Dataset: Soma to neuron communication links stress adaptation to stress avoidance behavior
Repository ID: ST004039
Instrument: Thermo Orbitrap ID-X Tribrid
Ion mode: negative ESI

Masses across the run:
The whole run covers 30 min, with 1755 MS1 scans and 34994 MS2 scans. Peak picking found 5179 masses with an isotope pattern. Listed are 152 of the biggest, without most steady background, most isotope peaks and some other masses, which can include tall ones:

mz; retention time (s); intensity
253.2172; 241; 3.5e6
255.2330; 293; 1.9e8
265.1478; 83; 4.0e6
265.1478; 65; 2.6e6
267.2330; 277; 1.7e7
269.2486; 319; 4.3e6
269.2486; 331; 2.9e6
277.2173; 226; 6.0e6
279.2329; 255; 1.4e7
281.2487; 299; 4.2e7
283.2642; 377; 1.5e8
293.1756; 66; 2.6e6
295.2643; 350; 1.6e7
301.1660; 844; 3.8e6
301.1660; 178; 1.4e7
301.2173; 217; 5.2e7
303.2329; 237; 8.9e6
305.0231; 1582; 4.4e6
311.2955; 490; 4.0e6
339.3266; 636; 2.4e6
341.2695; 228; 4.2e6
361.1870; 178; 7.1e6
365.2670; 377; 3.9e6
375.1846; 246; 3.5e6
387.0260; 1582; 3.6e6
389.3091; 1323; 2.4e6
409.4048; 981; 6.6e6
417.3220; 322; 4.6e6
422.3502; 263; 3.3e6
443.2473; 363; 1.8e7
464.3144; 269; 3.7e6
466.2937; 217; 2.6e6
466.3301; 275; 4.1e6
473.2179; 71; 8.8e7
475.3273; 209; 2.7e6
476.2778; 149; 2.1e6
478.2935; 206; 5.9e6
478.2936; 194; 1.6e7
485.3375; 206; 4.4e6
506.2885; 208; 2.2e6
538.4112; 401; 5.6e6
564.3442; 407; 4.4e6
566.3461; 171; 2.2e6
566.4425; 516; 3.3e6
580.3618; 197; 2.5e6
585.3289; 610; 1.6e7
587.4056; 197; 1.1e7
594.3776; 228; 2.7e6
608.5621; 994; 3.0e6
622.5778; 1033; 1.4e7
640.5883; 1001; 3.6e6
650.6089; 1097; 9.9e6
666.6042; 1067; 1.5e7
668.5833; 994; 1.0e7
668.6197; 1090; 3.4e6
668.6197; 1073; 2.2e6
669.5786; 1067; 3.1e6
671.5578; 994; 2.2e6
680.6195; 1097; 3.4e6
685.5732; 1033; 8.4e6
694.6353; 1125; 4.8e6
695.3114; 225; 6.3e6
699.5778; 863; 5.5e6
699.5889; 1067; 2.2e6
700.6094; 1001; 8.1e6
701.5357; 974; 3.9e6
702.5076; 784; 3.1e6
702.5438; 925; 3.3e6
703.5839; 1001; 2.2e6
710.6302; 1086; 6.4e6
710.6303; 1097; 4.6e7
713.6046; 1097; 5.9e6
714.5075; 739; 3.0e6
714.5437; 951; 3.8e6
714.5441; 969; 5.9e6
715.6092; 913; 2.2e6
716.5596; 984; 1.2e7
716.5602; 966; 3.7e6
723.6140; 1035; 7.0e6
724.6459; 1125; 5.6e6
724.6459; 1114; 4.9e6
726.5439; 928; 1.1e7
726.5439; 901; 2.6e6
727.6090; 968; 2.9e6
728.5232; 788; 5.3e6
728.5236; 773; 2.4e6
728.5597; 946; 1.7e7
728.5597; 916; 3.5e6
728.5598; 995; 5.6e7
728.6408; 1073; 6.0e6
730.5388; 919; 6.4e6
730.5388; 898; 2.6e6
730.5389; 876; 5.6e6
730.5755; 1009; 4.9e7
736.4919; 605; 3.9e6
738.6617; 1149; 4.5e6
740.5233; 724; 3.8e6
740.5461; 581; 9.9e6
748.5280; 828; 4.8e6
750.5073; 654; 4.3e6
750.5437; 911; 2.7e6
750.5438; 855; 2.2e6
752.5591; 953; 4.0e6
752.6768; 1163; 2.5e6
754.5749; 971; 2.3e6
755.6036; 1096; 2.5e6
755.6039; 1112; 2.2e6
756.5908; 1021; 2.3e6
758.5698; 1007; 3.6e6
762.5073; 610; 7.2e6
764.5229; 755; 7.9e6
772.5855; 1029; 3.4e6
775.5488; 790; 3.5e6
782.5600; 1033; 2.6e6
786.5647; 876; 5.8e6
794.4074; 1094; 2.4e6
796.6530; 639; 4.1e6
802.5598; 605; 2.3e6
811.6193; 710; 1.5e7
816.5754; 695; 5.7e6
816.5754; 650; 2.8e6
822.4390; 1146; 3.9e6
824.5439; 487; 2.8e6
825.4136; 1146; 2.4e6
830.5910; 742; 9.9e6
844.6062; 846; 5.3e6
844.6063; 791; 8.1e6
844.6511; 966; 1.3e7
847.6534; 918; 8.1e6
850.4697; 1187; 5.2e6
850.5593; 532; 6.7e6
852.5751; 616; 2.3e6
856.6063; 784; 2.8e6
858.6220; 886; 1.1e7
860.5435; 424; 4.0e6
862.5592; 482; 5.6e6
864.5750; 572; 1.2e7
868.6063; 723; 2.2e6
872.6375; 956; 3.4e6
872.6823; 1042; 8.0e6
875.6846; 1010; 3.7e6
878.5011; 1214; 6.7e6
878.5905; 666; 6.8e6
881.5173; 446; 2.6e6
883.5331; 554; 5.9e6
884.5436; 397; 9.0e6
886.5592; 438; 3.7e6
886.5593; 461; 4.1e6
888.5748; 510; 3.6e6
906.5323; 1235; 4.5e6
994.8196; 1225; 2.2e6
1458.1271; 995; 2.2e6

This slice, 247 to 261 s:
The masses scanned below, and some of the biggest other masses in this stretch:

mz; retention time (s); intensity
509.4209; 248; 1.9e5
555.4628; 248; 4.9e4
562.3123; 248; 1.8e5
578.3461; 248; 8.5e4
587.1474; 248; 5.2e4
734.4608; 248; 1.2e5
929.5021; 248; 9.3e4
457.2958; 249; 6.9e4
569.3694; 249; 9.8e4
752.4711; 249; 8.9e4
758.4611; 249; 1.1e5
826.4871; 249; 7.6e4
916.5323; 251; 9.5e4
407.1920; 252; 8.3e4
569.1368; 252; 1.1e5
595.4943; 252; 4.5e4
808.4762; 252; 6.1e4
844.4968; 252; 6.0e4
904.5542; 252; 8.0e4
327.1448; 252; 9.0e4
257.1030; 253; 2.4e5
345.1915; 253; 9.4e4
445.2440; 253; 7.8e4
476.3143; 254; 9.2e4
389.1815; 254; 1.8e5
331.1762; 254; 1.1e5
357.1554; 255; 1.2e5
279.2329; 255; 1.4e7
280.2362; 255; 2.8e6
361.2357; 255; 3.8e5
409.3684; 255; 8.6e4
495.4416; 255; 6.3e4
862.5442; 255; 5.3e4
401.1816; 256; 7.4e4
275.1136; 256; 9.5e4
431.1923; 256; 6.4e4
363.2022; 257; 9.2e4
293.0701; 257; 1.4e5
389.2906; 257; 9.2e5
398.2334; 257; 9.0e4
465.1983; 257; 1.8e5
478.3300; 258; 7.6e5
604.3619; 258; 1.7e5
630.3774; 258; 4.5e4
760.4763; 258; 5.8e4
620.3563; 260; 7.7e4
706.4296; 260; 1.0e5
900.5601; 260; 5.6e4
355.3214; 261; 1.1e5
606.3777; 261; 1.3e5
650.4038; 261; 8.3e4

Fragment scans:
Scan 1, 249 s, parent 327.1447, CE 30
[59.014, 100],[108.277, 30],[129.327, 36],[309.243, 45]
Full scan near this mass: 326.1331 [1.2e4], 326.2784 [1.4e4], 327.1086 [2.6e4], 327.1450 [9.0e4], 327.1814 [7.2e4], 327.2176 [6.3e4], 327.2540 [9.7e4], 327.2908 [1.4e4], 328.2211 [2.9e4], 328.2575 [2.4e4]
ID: Composition C16H23O7-; not identified further. A better scan would help confirm this. The spectrum may be mixed.

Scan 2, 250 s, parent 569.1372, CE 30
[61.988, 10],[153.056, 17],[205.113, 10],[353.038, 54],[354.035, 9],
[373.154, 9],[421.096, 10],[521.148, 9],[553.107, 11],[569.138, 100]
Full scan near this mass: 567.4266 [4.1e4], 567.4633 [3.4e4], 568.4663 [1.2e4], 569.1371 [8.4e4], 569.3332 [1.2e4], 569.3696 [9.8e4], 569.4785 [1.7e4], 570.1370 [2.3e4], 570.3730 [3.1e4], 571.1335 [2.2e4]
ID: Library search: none. Formula candidates: C23H29N4O9S2-, score 0.21. The spectrum may be mixed.

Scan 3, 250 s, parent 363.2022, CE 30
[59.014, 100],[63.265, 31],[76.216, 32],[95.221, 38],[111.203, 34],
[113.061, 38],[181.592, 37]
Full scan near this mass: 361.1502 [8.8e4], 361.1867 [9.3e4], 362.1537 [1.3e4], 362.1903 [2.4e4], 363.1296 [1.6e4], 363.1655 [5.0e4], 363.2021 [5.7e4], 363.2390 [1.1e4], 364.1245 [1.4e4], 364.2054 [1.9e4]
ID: Composition C17H31O8-; not identified further. Some main peaks are unassigned, so the spectrum may be mixed. The spectrum may be mixed.

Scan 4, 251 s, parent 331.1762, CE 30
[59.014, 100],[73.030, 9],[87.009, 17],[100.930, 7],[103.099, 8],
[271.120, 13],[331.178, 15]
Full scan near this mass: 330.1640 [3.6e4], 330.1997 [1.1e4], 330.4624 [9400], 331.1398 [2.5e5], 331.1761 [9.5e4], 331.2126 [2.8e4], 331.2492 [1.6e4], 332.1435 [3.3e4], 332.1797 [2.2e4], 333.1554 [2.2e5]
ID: Composition C16H27O7-; not identified further. Confidence 0.98.
Peaks:
- 59.014 C2H3O2-
- 73.030 C3H5O2-
- 87.009 C3H3O3-
- 271.120 C13H19O6- loss of C3H8O
- 331.178 precursor

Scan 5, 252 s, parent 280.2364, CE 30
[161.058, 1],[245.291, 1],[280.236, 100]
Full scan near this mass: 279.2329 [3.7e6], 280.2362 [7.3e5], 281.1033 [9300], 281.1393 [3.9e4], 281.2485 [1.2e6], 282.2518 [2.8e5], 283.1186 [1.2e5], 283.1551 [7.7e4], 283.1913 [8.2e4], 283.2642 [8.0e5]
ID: Tentative composition C18H31O2-. What was isolated is the M+1 isotope of that ion.

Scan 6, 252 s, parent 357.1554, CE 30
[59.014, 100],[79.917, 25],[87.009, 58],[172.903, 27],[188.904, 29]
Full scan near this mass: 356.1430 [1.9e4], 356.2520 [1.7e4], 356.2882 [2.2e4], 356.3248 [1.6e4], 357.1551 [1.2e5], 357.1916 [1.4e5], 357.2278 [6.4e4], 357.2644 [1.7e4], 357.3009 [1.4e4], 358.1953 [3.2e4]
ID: Tentative composition C17H25O8-. Confidence 0.85. The spectrum may be mixed.
Peaks:
- 59.014 C2H3O2-
- 87.009 C3H3O3-

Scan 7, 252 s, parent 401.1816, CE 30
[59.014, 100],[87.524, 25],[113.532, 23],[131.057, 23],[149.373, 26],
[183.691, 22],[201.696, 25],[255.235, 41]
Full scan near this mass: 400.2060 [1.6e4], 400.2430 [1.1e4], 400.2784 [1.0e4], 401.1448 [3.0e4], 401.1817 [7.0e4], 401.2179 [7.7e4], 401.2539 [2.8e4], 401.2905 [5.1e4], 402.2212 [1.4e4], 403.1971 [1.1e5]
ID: Tentative composition C19H29O9-. A better scan would help confirm this. Some main peaks are unassigned, so the spectrum may be mixed. The spectrum may be mixed.

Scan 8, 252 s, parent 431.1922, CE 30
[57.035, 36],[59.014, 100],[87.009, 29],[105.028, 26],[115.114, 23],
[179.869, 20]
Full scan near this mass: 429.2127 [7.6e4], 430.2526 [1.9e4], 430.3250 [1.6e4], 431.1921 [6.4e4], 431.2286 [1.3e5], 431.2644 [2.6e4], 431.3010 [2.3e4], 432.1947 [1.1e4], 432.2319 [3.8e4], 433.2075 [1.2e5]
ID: Tentative composition C20H31O10-. Confidence 0.62. The spectrum may be mixed.
Peaks:
- 57.035 C3H5O-
- 59.014 C2H3O2-
- 87.009 C3H3O3-

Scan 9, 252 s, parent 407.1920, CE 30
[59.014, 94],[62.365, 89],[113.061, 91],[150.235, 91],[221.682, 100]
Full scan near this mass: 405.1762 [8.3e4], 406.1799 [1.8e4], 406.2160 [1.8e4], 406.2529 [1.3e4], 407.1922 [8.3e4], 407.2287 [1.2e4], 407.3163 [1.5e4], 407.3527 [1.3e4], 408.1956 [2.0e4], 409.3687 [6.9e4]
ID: Tentative composition C18H31O10-. A better scan would help confirm this. Some main peaks are unassigned, so the spectrum may be mixed.

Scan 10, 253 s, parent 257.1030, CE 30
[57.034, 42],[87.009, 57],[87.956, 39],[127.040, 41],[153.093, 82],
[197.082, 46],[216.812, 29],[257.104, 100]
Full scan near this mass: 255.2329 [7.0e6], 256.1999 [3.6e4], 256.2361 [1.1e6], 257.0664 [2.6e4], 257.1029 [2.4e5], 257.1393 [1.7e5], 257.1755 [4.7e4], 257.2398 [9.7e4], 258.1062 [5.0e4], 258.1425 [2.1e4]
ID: Composition C12H17O6-; not identified further. Confidence 0.94.
Peaks:
- 57.034 C3H5O-
- 87.009 C3H3O3- loss of C9H14O3
- 127.040 C6H7O3- loss of C6H10O3
- 153.093 C9H13O2- loss of C3H4O4
- 197.082 C10H13O4- loss of C2H4O2
- 257.104 precursor

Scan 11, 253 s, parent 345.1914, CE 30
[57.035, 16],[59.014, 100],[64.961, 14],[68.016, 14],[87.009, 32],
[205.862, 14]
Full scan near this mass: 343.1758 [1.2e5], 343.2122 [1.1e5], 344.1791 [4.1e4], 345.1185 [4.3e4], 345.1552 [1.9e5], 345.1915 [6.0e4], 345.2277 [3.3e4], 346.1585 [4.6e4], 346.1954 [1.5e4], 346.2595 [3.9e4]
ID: Composition C17H29O7-; not identified further. Confidence 0.98.
Peaks:
- 57.035 C3H5O-
- 59.014 C2H3O2-
- 87.009 C3H3O3-

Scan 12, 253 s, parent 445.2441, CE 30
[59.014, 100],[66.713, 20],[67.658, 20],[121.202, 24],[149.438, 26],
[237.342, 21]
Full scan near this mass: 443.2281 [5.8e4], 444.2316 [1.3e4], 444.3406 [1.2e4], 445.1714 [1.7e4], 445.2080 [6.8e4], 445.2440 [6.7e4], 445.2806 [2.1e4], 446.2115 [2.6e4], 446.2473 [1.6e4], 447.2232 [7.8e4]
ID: Tentative composition C22H37O9-. A better scan would help confirm this. Some main peaks are unassigned, so the spectrum may be mixed. The spectrum may be mixed.

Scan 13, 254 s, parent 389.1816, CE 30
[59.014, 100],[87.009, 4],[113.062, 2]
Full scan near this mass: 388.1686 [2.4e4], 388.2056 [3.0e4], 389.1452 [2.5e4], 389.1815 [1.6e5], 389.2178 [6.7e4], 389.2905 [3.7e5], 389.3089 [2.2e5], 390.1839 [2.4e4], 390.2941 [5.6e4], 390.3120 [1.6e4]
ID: Composition C18H29O9-; not identified further. Confidence 0.98.
Peaks:
- 59.014 C2H3O2-
- 87.009 C3H3O3-

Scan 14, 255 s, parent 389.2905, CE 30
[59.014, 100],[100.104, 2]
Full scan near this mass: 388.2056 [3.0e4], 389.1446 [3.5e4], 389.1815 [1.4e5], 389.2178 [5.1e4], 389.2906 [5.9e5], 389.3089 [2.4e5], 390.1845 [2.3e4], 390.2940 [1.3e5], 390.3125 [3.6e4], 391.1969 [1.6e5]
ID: Composition C21H41O6-; not identified further. Confidence 0.92.
Peaks:
- 59.014 C2H3O2-

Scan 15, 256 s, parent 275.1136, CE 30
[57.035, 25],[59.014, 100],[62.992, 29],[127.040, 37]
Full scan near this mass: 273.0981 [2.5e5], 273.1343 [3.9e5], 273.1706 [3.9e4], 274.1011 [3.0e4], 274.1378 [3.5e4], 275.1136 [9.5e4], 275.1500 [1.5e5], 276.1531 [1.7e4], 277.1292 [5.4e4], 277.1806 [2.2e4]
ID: Composition C12H19O7-; not identified further. Confidence 0.91.
Peaks:
- 57.035 C3H5O-
- 59.014 C2H3O2-
- 127.040 C6H7O3- loss of C6H12O4

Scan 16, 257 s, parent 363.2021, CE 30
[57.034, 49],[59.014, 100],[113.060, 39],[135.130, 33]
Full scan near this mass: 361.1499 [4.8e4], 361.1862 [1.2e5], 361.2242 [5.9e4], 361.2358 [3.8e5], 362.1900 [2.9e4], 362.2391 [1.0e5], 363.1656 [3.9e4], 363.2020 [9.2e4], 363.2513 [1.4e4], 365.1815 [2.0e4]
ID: Composition C17H31O8-; not identified further. Confidence 0.91.
Peaks:
- 57.034 C3H5O-
- 59.014 C2H3O2-
- 113.060 C6H9O2-

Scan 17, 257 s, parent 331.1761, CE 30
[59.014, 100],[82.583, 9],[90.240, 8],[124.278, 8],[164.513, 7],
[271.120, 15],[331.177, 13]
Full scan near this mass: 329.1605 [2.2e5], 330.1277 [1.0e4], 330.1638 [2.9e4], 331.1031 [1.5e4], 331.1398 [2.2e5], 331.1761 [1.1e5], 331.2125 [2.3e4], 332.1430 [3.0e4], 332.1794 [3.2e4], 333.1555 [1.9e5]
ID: Composition C16H27O7-; not identified further. A better scan would help confirm this. Confidence 0.96. The spectrum may be mixed.
Peaks:
- 59.014 C2H3O2-
- 331.177 precursor

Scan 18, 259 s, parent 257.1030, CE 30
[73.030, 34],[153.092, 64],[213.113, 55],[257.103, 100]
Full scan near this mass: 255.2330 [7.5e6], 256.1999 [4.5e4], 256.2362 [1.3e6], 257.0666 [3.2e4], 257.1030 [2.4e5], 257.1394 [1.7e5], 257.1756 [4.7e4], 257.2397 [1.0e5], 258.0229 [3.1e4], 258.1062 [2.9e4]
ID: Composition C12H17O6-; not identified further. Confidence 0.99.
Peaks:
- 73.030 C3H5O2- loss of C9H12O4
- 153.092 C9H13O2- loss of C3H4O4
- 213.113 C11H17O4- loss of CO2
- 257.103 precursor

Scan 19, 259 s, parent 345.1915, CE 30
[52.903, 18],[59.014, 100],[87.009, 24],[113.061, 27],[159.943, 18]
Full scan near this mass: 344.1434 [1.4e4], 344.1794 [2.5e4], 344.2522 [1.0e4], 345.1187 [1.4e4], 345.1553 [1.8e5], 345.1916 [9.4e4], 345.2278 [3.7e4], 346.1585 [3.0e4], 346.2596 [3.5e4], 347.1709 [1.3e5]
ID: Composition C17H29O7-; not identified further. Confidence 0.91.
Peaks:
- 59.014 C2H3O2-
- 87.009 C3H3O3-
- 113.061 C6H9O2-

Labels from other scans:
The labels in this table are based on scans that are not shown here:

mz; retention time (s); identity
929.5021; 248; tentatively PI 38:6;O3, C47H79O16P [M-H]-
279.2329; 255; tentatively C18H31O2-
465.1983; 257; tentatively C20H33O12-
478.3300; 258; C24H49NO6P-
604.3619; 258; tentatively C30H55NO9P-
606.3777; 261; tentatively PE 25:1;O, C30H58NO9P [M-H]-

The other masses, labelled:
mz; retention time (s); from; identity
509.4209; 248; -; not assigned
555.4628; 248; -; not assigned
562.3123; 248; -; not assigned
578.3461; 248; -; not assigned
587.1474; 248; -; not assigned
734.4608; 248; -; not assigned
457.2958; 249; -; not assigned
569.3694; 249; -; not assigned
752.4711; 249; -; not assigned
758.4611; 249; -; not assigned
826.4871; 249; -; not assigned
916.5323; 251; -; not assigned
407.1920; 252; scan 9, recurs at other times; tentatively C18H31O10- (the spectrum may be mixed) (perhaps background, or a peak's tail)
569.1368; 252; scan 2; not assigned
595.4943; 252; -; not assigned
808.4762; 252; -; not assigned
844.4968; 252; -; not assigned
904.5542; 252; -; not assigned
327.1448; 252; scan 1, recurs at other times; probably C16H23O7- (the spectrum may be mixed) (perhaps background, or a peak's tail)
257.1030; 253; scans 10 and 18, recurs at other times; C12H17O6- (perhaps background, or a peak's tail)
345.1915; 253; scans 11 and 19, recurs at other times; C17H29O7- (perhaps background, or a peak's tail)
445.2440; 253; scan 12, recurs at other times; tentatively C22H37O9- (the spectrum may be mixed) (perhaps background, or a peak's tail)
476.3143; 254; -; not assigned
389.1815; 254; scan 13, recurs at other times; C18H29O9- (perhaps background, or a peak's tail)
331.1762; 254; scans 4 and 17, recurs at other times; C16H27O7- (perhaps background, or a peak's tail)
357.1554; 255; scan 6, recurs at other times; tentatively C17H25O8- (the spectrum may be mixed) (perhaps background, or a peak's tail)
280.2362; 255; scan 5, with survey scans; probably an isotope peak of 279.2329
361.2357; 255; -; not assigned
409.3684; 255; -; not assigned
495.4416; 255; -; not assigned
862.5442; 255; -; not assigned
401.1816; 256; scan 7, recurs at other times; tentatively C19H29O9- (the spectrum may be mixed) (perhaps background, or a peak's tail)
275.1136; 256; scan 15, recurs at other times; C12H19O7- (perhaps background, or a peak's tail)
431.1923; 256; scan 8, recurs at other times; tentatively C20H31O10- (the spectrum may be mixed) (perhaps background, or a peak's tail)
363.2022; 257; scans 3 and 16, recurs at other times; probably C17H31O8- (the spectrum may be mixed) (perhaps background, or a peak's tail)
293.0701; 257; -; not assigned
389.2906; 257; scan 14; C21H41O6-
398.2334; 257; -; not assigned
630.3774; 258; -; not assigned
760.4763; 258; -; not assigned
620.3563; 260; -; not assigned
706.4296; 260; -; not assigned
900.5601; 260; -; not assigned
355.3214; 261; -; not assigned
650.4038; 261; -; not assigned